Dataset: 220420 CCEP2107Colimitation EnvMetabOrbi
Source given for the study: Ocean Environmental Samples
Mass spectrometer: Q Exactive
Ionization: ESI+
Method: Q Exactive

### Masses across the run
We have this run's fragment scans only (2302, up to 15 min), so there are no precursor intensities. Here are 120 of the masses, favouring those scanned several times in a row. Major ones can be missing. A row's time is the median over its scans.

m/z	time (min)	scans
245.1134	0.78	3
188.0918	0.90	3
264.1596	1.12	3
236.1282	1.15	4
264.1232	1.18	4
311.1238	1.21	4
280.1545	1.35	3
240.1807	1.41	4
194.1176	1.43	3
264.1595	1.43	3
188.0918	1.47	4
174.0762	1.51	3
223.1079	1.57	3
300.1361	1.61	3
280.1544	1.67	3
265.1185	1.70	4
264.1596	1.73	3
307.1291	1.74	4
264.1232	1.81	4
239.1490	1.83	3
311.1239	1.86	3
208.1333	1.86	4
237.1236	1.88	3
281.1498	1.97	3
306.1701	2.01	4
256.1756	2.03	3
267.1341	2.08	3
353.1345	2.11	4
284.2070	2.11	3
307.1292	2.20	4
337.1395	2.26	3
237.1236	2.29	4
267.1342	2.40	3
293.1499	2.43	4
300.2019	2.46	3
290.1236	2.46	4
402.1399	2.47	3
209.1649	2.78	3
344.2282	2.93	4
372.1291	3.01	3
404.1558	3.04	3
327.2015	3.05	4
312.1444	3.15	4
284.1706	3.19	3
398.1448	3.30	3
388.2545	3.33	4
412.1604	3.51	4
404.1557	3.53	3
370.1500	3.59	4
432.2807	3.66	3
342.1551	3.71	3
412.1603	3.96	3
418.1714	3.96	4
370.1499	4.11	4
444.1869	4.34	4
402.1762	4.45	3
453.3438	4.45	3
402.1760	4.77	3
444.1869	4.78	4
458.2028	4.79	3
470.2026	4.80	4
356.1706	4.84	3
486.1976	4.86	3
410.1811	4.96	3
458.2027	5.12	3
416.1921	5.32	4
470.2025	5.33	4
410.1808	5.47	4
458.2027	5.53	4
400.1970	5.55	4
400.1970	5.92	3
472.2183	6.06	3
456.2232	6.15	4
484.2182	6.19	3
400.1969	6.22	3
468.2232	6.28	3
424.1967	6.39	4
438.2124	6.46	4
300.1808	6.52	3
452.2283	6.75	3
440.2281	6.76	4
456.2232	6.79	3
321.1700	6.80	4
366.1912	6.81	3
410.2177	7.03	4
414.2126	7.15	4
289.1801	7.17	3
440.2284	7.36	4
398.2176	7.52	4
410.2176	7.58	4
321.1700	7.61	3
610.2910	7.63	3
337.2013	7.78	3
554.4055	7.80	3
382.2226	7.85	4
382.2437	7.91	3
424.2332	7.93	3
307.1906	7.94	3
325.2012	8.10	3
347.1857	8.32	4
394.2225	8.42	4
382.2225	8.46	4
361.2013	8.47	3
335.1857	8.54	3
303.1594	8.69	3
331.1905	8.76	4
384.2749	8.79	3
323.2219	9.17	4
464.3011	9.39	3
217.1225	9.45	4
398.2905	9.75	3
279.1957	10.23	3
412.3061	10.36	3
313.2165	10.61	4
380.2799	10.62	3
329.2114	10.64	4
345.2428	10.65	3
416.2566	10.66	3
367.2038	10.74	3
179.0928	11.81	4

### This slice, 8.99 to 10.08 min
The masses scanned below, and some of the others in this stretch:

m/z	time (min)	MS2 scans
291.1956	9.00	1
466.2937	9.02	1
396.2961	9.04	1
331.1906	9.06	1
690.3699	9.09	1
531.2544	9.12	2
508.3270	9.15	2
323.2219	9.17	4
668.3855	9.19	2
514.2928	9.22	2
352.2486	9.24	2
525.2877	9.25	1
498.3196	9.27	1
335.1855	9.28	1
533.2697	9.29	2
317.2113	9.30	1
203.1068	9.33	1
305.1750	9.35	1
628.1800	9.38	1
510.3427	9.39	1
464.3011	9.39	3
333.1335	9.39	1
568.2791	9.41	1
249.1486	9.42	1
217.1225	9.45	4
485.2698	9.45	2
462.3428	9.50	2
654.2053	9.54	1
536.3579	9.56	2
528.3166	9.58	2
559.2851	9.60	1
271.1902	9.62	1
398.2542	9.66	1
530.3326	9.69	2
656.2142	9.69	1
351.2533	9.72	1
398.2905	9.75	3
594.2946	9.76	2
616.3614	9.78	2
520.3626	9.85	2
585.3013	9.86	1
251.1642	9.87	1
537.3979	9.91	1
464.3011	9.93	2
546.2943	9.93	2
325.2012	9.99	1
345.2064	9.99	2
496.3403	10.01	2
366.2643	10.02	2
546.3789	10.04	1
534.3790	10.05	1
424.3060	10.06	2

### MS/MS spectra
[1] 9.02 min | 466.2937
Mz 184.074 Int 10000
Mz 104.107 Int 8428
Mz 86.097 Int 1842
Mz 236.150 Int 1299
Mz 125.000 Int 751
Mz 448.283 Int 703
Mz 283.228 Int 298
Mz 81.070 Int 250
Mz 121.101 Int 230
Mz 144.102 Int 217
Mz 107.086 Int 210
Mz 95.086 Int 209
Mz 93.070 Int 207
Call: [M+H]+ of LPC 14:1, C22H44NO7P (rule-based lipid annotation).
Peak assignments: 448.283 = C22H43NO6P+ loss of H2O; 184.074 = C5H15NO4P+; 125.000 = C2H6O4P+; 104.107 = C5H14NO+; 86.097 = C5H12N+

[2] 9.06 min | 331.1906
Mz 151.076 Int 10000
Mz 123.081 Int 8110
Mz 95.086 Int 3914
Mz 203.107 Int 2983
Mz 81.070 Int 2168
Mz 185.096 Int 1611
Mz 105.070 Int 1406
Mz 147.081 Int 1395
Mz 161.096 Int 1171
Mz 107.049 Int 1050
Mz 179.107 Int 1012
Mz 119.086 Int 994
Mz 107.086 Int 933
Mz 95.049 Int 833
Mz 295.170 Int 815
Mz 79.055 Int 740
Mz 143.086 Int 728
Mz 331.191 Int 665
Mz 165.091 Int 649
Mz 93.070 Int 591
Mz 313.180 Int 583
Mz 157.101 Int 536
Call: The ion is C20H27O4+.
Peak assignments: 331.191 = C20H27O4+ precursor; 313.180 = C20H25O3+ loss of H2O; 295.170 = C20H23O2+ loss of 2 H2O; 203.107 = C13H15O2+; 185.096 = C13H13O+; 179.107 = C11H15O2+; 165.091 = C10H13O2+; 161.096 = C11H13O+; 157.101 = C12H13+; 151.076 = C9H11O2+; 147.081 = C10H11O+; 143.086 = C11H11+; 123.081 = C8H11O+; 119.086 = C9H11+; 107.086 = C8H11+; 107.049 = C7H7O+; 105.070 = C8H9+; 95.086 = C7H11+; 95.049 = C6H7O+; 93.070 = C7H9+; 81.070 = C6H9+; 79.055 = C6H7+

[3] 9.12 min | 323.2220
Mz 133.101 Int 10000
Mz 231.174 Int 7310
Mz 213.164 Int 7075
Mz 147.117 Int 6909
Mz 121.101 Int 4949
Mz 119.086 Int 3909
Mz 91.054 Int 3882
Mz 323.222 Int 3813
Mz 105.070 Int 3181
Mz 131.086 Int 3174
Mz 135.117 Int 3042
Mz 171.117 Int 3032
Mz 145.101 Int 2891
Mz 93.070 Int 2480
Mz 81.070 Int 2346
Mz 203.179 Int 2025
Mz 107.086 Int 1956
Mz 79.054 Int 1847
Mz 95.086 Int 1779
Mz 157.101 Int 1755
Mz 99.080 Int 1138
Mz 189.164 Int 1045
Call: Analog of Dihydrotestosterone (CC12CCC3C(CCC4CC(=O)CCC43C)C1CCC2O); mass difference +31.9898, +O2. 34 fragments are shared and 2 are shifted. Formula C19H30O4, [M+H]+. The formula is firmer than the structure.
Peak assignments: 323.222 = C19H31O4+ precursor; 213.164 = C16H21+; 203.179 = C15H23+; 189.164 = C14H21+; 171.117 = C13H15+; 157.101 = C12H13+; 147.117 = C11H15+; 145.101 = C11H13+; 135.117 = C10H15+; 133.101 = C10H13+; 131.086 = C10H11+; 121.101 = C9H13+; 119.086 = C9H11+; 107.086 = C8H11+; 105.070 = C8H9+; 99.080 = C6H11O+; 95.086 = C7H11+; 93.070 = C7H9+; 91.054 = C7H7+; 81.070 = C6H9+; 79.054 = C6H7+

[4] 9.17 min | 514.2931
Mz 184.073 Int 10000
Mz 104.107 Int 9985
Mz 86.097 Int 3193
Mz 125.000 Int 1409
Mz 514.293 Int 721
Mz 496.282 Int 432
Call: Lipid: LPC 18:5 (C26H44NO7P, [M+H]+).
Peak assignments: 514.293 = C26H45NO7P+ precursor; 496.282 = C26H43NO6P+ loss of H2O; 184.073 = C5H15NO4P+; 125.000 = C2H6O4P+; 104.107 = C5H14NO+; 86.097 = C5H12N+

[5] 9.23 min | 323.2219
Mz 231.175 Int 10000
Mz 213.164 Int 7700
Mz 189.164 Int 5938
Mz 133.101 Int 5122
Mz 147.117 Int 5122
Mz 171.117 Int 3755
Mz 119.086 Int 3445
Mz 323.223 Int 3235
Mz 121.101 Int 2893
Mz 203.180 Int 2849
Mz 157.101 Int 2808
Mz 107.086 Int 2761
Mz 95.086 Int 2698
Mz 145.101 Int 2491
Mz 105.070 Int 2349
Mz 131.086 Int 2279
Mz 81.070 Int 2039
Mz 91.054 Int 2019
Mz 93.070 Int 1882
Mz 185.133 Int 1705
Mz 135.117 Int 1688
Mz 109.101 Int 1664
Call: The ion is C19H31O4+.
Peak assignments: 323.223 = C19H31O4+ precursor; 231.175 = C16H23O+ loss of C3H8O3; 213.164 = C16H21+; 203.180 = C15H23+; 189.164 = C14H21+; 171.117 = C13H15+; 157.101 = C12H13+; 147.117 = C11H15+; 145.101 = C11H13+; 135.117 = C10H15+; 133.101 = C10H13+; 131.086 = C10H11+; 121.101 = C9H13+; 119.086 = C9H11+; 109.101 = C8H13+; 107.086 = C8H11+; 105.070 = C8H9+; 95.086 = C7H11+; 93.070 = C7H9+; 91.054 = C7H7+; 81.070 = C6H9+

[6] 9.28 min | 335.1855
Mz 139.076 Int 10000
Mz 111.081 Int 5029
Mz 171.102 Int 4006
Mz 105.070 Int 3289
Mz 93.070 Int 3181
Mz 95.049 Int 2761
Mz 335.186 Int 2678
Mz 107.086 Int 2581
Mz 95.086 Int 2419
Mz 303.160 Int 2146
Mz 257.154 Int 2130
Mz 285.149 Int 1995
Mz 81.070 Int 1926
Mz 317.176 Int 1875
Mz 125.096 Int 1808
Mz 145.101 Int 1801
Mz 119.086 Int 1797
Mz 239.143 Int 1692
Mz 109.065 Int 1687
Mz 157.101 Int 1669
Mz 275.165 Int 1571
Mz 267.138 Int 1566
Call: The ion is C19H27O5+.
Peak assignments: 335.186 = C19H27O5+ precursor; 317.176 = C19H25O4+ loss of H2O; 303.160 = C18H23O4+ loss of CH4O; 285.149 = C18H21O3+; 275.165 = C17H23O3+ loss of C2H4O2; 267.138 = C18H19O2+; 257.154 = C17H21O2+ loss of C2H6O3; 239.143 = C17H19O+; 171.102 = C9H15O3+; 157.101 = C12H13+; 145.101 = C11H13+; 139.076 = C8H11O2+; 125.096 = C8H13O+; 119.086 = C9H11+; 111.081 = C7H11O+; 109.065 = C7H9O+; 107.086 = C8H11+; 105.070 = C8H9+; 95.086 = C7H11+; 95.049 = C6H7O+; 93.070 = C7H9+; 81.070 = C6H9+

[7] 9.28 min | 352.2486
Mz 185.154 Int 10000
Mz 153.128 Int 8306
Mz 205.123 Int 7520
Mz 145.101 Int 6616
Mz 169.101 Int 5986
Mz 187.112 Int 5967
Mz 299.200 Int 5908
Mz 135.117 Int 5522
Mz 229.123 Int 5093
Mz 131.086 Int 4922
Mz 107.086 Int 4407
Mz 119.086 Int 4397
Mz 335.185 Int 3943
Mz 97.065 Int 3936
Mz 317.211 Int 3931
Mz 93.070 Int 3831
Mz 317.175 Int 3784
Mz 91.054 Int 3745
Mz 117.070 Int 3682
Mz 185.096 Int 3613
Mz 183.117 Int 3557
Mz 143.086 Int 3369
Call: C20H34NO4+; most likely C20H30O4 as [M+NH4]+. No structure assigned.
Peak assignments: 317.211 = C20H29O3+ loss of H2O + NH3; 299.200 = C20H27O2+ loss of 2 H2O + NH3; 205.123 = C13H17O2+; 187.112 = C13H15O+; 185.154 = C11H21O2+; 185.096 = C13H13O+; 183.117 = C14H15+; 169.101 = C13H13+; 153.128 = C10H17O+; 145.101 = C11H13+; 143.086 = C11H11+; 135.117 = C10H15+; 131.086 = C10H11+; 119.086 = C9H11+; 117.070 = C9H9+; 107.086 = C8H11+; 97.065 = C6H9O+; 93.070 = C7H9+; 91.054 = C7H7+

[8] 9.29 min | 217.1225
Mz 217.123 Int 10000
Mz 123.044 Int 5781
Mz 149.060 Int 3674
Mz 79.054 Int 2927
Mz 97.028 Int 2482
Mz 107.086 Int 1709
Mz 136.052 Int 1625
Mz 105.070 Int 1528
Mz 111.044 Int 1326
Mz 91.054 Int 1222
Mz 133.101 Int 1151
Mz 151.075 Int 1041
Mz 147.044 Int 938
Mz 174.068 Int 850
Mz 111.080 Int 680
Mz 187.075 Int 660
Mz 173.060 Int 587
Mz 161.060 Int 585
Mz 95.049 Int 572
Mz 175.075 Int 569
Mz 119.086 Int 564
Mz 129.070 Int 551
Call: The ion is C14H17O2+.
Peak assignments: 217.123 = C14H17O2+ precursor; 187.075 = C12H11O2+ loss of C2H6; 175.075 = C11H11O2+ loss of C3H6; 174.068 = C11H10O2+•; 173.060 = C11H9O2+ loss of C3H8; 161.060 = C10H9O2+ loss of C4H8; 151.075 = C9H11O2+ loss of C5H6; 149.060 = C9H9O2+ loss of C5H8; 147.044 = C9H7O2+ loss of C5H10; 136.052 = C8H8O2+•; 133.101 = C10H13+ loss of C4H4O2; 129.070 = C10H9+ loss of C4H8O2; 123.044 = C7H7O2+ loss of C7H10; 119.086 = C9H11+ loss of C5H6O2; 111.080 = C7H11O+; 111.044 = C6H7O2+; 107.086 = C8H11+; 105.070 = C8H9+; 97.028 = C5H5O2+; 95.049 = C6H7O+; 91.054 = C7H7+; 79.054 = C6H7+

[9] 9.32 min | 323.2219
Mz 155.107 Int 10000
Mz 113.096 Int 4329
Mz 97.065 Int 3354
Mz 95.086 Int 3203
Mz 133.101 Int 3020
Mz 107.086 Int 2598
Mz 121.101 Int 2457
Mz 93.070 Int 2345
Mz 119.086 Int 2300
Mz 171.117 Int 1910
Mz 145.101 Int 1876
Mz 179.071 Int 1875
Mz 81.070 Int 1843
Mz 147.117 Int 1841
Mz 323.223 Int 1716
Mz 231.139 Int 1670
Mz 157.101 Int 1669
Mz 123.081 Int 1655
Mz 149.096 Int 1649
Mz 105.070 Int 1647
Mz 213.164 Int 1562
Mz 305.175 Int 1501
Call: Tentative composition C19H31O4+.
Peak assignments: 323.223 = C19H31O4+ precursor; 213.164 = C16H21+; 179.071 = C10H11O3+; 171.117 = C13H15+; 157.101 = C12H13+; 155.107 = C9H15O2+; 149.096 = C10H13O+; 147.117 = C11H15+; 145.101 = C11H13+; 133.101 = C10H13+; 123.081 = C8H11O+; 121.101 = C9H13+; 119.086 = C9H11+; 113.096 = C7H13O+; 107.086 = C8H11+; 105.070 = C8H9+; 97.065 = C6H9O+; 95.086 = C7H11+; 93.070 = C7H9+; 81.070 = C6H9+

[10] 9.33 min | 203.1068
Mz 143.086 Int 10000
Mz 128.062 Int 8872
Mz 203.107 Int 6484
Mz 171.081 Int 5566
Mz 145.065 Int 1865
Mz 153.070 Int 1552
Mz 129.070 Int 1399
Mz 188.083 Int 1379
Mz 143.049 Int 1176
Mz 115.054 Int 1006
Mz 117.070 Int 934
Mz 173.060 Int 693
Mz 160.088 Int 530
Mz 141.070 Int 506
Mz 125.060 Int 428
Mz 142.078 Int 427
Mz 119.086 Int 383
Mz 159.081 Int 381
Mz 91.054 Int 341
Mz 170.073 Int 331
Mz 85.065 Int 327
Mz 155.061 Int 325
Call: The ion is C13H15O2+. May be an in-source fragment.
Peak assignments: 203.107 = C13H15O2+ precursor; 188.083 = C12H12O2+•; 173.060 = C11H9O2+ loss of C2H6; 171.081 = C12H11O+ loss of CH4O; 153.070 = C12H9+; 145.065 = C10H9O+ loss of C3H6O; 143.086 = C11H11+ loss of C2H4O2; 143.049 = C10H7O+ loss of C3H8O; 141.070 = C11H9+ loss of C2H6O2; 129.070 = C10H9+ loss of C3H6O2; 128.062 = C10H8+•; 125.060 = C7H9O2+ loss of C6H6; 117.070 = C9H9+ loss of C4H6O2; 115.054 = C9H7+ loss of C4H8O2

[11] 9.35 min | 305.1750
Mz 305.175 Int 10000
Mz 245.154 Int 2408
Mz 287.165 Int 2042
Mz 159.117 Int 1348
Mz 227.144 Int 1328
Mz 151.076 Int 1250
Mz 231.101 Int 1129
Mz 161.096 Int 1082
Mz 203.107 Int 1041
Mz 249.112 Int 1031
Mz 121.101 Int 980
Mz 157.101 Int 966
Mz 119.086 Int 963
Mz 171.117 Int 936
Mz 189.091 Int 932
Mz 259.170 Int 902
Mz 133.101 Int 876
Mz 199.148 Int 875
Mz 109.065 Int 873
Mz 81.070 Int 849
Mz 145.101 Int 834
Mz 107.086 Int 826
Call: The ion is C18H25O4+.
Peak assignments: 305.175 = C18H25O4+ precursor; 287.165 = C18H23O3+ loss of H2O; 259.170 = C17H23O2+ loss of CH2O2; 249.112 = C14H17O4+ loss of C4H8; 245.154 = C16H21O2+ loss of C2H4O2; 231.101 = C14H15O3+ loss of C4H10O; 227.144 = C16H19O+ loss of C2H6O3; 203.107 = C13H15O2+; 199.148 = C15H19+; 189.091 = C12H13O2+; 171.117 = C13H15+; 161.096 = C11H13O+; 159.117 = C12H15+; 157.101 = C12H13+; 151.076 = C9H11O2+; 145.101 = C11H13+; 133.101 = C10H13+; 121.101 = C9H13+; 119.086 = C9H11+; 109.065 = C7H9O+; 107.086 = C8H11+; 81.070 = C6H9+

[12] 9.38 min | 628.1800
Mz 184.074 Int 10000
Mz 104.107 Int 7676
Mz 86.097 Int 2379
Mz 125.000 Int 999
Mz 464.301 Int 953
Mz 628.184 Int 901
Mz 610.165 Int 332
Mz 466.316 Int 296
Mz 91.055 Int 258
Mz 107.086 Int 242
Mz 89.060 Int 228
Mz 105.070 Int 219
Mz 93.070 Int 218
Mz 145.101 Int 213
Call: By mass alone: 104.107 C5H14NO+, 86.097 C5H12N+. Often a marker: 104.107 (choline); isomers are possible. Tentative formulas, best first: C27H35NO14P+, score 0.09. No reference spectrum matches.

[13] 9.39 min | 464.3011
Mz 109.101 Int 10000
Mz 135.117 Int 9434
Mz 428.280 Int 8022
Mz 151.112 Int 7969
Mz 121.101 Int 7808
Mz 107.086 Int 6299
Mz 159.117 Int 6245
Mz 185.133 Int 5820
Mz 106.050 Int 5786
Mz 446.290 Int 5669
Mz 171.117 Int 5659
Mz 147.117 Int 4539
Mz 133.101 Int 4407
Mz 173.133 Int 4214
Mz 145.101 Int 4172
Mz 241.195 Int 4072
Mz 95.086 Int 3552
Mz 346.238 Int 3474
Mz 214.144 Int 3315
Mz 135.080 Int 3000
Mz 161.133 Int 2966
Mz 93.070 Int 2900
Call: The ion is C26H42NO6+.
Peak assignments: 446.290 = C26H40NO5+ loss of H2O; 428.280 = C26H38NO4+ loss of 2 H2O; 346.238 = C21H32NO3+; 241.195 = C18H25+; 214.144 = C11H20NO3+; 185.133 = C14H17+; 173.133 = C13H17+; 171.117 = C13H15+; 161.133 = C12H17+; 159.117 = C12H15+; 151.112 = C10H15O+; 147.117 = C11H15+; 145.101 = C11H13+; 135.117 = C10H15+; 135.080 = C9H11O+; 133.101 = C10H13+; 121.101 = C9H13+; 109.101 = C8H13+; 107.086 = C8H11+; 106.050 = C3H8NO3+; 95.086 = C7H11+; 93.070 = C7H9+

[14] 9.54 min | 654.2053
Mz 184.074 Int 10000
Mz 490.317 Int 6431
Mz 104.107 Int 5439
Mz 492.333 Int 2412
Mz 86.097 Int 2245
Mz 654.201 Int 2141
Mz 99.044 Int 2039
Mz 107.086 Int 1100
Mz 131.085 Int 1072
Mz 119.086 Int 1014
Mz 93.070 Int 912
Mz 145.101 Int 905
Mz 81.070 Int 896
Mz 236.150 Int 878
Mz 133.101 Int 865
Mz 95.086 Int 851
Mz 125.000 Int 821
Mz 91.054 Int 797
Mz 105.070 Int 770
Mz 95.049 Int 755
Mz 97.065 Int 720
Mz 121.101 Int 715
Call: By mass alone: 145.101 C11H13+, 133.101 C10H13+, 131.085 C10H11+, 121.101 C9H13+, 119.086 C9H11+, 107.086 C8H11+, 105.070 C8H9+, 104.107 C5H14NO+, 99.044 C5H7O2+, 97.065 C6H9O+, 95.086 C7H11+, 95.049 C6H7O+, 91.054 C7H7+, 86.097 C5H12N+, 81.070 C6H9+. Often a marker: 104.107 (choline); isomers are possible. No confident formula. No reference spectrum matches.

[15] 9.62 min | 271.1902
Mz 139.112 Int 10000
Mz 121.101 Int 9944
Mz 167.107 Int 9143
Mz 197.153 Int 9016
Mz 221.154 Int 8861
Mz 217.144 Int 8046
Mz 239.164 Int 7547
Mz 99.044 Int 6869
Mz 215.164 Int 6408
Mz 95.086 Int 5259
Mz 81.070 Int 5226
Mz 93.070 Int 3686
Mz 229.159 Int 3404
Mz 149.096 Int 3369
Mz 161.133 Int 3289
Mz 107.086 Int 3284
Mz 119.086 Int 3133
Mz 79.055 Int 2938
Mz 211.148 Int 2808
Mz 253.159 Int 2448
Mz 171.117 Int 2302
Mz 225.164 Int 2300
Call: The ion is C15H27O4+.
Peak assignments: 239.164 = C14H23O3+ loss of CH4O; 221.154 = C14H21O2+; 217.144 = C11H21O4+ loss of C4H6; 215.164 = C12H23O3+ loss of C3H4O; 197.153 = C12H21O2+ loss of C3H6O2; 171.117 = C13H15+; 167.107 = C10H15O2+; 161.133 = C12H17+; 149.096 = C10H13O+; 139.112 = C9H15O+; 121.101 = C9H13+; 119.086 = C9H11+; 107.086 = C8H11+; 99.044 = C5H7O2+; 95.086 = C7H11+; 93.070 = C7H9+; 81.070 = C6H9+; 79.055 = C6H7+

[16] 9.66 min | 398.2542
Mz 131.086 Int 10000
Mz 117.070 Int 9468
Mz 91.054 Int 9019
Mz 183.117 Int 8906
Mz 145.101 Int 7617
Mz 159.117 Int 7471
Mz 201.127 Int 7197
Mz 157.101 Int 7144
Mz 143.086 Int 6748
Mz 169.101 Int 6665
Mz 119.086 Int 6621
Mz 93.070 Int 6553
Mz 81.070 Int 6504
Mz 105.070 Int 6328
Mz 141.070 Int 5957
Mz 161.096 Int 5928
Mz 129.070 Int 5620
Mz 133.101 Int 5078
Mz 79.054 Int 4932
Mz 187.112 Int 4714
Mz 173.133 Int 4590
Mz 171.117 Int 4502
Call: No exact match. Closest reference: a known compound, CC1CCC2(C)C(CC(O)C(O)C23CO3)C1(C)CCC1=CC(=O)OC1O ([M+NH4]+ 384.2381), shifted by +14.0157 (+CH2). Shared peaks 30, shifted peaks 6. Likely C21H32O6, observed as [M+NH4]+. Treat the relationship as a lead only.
Peak assignments: 187.112 = C13H15O+; 183.117 = C14H15+; 173.133 = C13H17+; 171.117 = C13H15+; 169.101 = C13H13+; 161.096 = C11H13O+; 159.117 = C12H15+; 157.101 = C12H13+; 145.101 = C11H13+; 143.086 = C11H11+; 133.101 = C10H13+; 131.086 = C10H11+; 119.086 = C9H11+; 117.070 = C9H9+; 105.070 = C8H9+; 93.070 = C7H9+; 91.054 = C7H7+; 81.070 = C6H9+; 79.054 = C6H7+

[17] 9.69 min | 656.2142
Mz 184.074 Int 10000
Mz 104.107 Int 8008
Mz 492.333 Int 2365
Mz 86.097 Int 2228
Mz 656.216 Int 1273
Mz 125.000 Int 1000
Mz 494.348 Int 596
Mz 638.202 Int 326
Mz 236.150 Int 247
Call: Tentative formulas, best first: C36H34NO11+, score 0.61; C31H39NNaO11S+, score 0.21. Top candidate: [M+H]+ of C36H33NO11. Assuming C36H34NO11+: fragments: 104.107 C5H14NO+, 86.097 C5H12N+. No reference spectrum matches.

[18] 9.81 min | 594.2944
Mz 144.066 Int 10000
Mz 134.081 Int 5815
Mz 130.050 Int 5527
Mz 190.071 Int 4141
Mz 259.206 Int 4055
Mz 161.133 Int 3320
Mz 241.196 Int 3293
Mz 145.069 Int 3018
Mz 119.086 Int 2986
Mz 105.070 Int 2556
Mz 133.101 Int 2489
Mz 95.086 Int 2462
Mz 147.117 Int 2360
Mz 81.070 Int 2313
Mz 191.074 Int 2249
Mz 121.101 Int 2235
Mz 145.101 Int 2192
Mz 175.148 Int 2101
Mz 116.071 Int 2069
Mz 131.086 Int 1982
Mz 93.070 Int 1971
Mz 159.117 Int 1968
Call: Tentative formulas, best first: C27H48NO11S+, score 0.79. Assuming C27H48NO11S+: fragment formulas: 259.206 C18H27O+, 241.196 C18H25+, 191.074 C8H15O3S+, 190.071 C7H12NO5+, 175.148 C13H19+, 161.133 C12H17+, 159.117 C12H15+, 147.117 C11H15+, 145.101 C11H13+, 144.066 C6H10NO3+, 134.081 C5H12NO3+, 133.101 C10H13+, 131.086 C10H11+, 130.050 C5H8NO3+, 121.101 C9H13+, 119.086 C9H11+, 116.071 C5H10NO2+, 105.070 C8H9+, 95.086 C7H11+, 93.070 C7H9+, 81.070 C6H9+. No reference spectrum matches.

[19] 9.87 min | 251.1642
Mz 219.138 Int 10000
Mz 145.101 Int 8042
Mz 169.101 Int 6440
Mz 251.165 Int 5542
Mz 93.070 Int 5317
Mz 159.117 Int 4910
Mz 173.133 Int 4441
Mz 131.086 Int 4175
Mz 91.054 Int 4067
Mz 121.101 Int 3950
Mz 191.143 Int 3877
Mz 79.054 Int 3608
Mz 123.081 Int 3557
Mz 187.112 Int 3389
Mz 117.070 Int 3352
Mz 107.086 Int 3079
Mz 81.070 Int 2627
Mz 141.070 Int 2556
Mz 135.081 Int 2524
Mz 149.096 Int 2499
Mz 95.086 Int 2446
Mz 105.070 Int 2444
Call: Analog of 8-[3-oxo-2-[(E)-pent-2-enyl]cyclopenten-1-yl]octanoic acid (CCC=CCC1=C(CCCCCCCC(=O)O)CCC1=O); mass difference -42.0470, -C3H6. (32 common, 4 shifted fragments) Ion C15H23O3+, neutral C15H22O3. The link is tentative.
Peak assignments: 251.165 = C15H23O3+ precursor; 219.138 = C14H19O2+ loss of CH4O; 191.143 = C13H19O+ loss of C2H4O2; 173.133 = C13H17+ loss of C2H6O3; 159.117 = C12H15+ loss of C3H8O3; 149.096 = C10H13O+; 145.101 = C11H13+; 135.081 = C9H11O+; 131.086 = C10H11+; 123.081 = C8H11O+; 121.101 = C9H13+; 117.070 = C9H9+; 107.086 = C8H11+; 105.070 = C8H9+; 95.086 = C7H11+; 93.070 = C7H9+; 91.054 = C7H7+; 81.070 = C6H9+; 79.054 = C6H7+

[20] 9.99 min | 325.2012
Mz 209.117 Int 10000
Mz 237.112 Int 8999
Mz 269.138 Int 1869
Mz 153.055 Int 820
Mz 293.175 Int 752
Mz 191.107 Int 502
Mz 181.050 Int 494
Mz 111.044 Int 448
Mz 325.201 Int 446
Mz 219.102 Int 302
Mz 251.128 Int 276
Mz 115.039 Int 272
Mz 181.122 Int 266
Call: Tentative composition C18H29O5+.
Peak assignments: 325.201 = C18H29O5+ precursor; 293.175 = C17H25O4+ loss of CH4O; 269.138 = C14H21O5+ loss of C4H8; 237.112 = C13H17O4+ loss of C5H12O; 209.117 = C12H17O3+; 191.107 = C12H15O2+; 181.050 = C9H9O4+; 153.055 = C8H9O3+; 111.044 = C6H7O2+

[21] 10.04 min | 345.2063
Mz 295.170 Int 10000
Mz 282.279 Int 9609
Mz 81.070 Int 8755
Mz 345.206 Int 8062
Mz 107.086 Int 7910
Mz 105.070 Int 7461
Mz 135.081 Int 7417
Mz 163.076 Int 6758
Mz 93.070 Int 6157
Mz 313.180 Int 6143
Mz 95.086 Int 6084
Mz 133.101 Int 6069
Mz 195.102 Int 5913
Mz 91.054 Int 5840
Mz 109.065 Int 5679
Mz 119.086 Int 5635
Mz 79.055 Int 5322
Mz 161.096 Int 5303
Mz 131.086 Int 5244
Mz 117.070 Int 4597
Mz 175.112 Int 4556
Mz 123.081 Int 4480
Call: The ion is C21H29O4+.
Peak assignments: 345.206 = C21H29O4+ precursor; 313.180 = C20H25O3+ loss of CH4O; 295.170 = C20H23O2+; 195.102 = C11H15O3+; 175.112 = C12H15O+; 163.076 = C10H11O2+; 161.096 = C11H13O+; 135.081 = C9H11O+; 133.101 = C10H13+; 131.086 = C10H11+; 123.081 = C8H11O+; 119.086 = C9H11+; 117.070 = C9H9+; 109.065 = C7H9O+; 107.086 = C8H11+; 105.070 = C8H9+; 95.086 = C7H11+; 93.070 = C7H9+; 91.054 = C7H7+; 81.070 = C6H9+; 79.055 = C6H7+

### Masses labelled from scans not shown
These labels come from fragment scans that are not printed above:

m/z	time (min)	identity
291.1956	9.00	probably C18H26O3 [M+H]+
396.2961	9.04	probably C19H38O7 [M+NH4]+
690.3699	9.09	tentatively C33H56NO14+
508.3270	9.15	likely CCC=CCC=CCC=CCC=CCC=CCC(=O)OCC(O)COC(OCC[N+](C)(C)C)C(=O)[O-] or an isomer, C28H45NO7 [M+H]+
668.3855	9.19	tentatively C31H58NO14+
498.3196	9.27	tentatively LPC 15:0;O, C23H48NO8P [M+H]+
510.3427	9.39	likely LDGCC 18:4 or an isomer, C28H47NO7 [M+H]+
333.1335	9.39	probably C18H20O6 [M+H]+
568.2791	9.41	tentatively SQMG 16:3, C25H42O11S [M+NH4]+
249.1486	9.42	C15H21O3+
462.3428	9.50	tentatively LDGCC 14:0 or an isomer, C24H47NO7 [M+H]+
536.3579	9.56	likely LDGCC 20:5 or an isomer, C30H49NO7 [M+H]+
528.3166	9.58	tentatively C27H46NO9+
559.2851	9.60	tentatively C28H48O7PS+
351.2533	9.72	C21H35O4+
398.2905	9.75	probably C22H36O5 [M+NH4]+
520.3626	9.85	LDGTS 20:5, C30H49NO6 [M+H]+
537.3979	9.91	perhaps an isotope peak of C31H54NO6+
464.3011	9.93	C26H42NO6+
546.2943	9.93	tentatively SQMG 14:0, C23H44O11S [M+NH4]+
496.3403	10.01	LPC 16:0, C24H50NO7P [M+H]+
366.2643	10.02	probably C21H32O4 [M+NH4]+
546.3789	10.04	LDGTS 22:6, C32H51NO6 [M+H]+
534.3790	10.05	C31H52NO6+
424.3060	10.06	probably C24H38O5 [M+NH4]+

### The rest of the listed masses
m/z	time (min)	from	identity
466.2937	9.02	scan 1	LPC 14:1, C22H44NO7P [M+H]+
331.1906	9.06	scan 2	C20H27O4+
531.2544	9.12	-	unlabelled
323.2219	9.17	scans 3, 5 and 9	probably C19H30O4 [M+H]+
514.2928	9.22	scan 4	LPC 18:5, C26H44NO7P [M+H]+
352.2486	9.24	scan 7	probably C20H30O4 [M+NH4]+
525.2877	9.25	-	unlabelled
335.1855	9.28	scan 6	C19H27O5+
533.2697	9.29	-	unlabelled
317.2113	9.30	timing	probably [M+H-H2O]+ of the molecule that gives 352.2486 (C20H30O4)
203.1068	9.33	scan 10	C13H15O2+
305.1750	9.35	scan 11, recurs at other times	C18H25O4+ (perhaps background, or a peak's tail)
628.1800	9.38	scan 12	unlabelled
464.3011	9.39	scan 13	C26H42NO6+
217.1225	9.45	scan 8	C14H17O2+
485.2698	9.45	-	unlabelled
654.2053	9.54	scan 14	unlabelled
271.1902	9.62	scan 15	C15H27O4+
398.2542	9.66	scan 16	probably C21H32O6 [M+NH4]+
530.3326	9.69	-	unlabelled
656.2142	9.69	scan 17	unlabelled
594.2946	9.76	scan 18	unlabelled
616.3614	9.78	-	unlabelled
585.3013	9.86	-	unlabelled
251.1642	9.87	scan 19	C15H23O3+
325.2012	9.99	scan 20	tentatively C18H29O5+
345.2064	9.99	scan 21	C21H29O4+

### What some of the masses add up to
- At 9.24 min, 2 masses probably come from one molecule, C20H30O4: 352.2486 [M+NH4]+ and 317.2113 [M+H-H2O]+.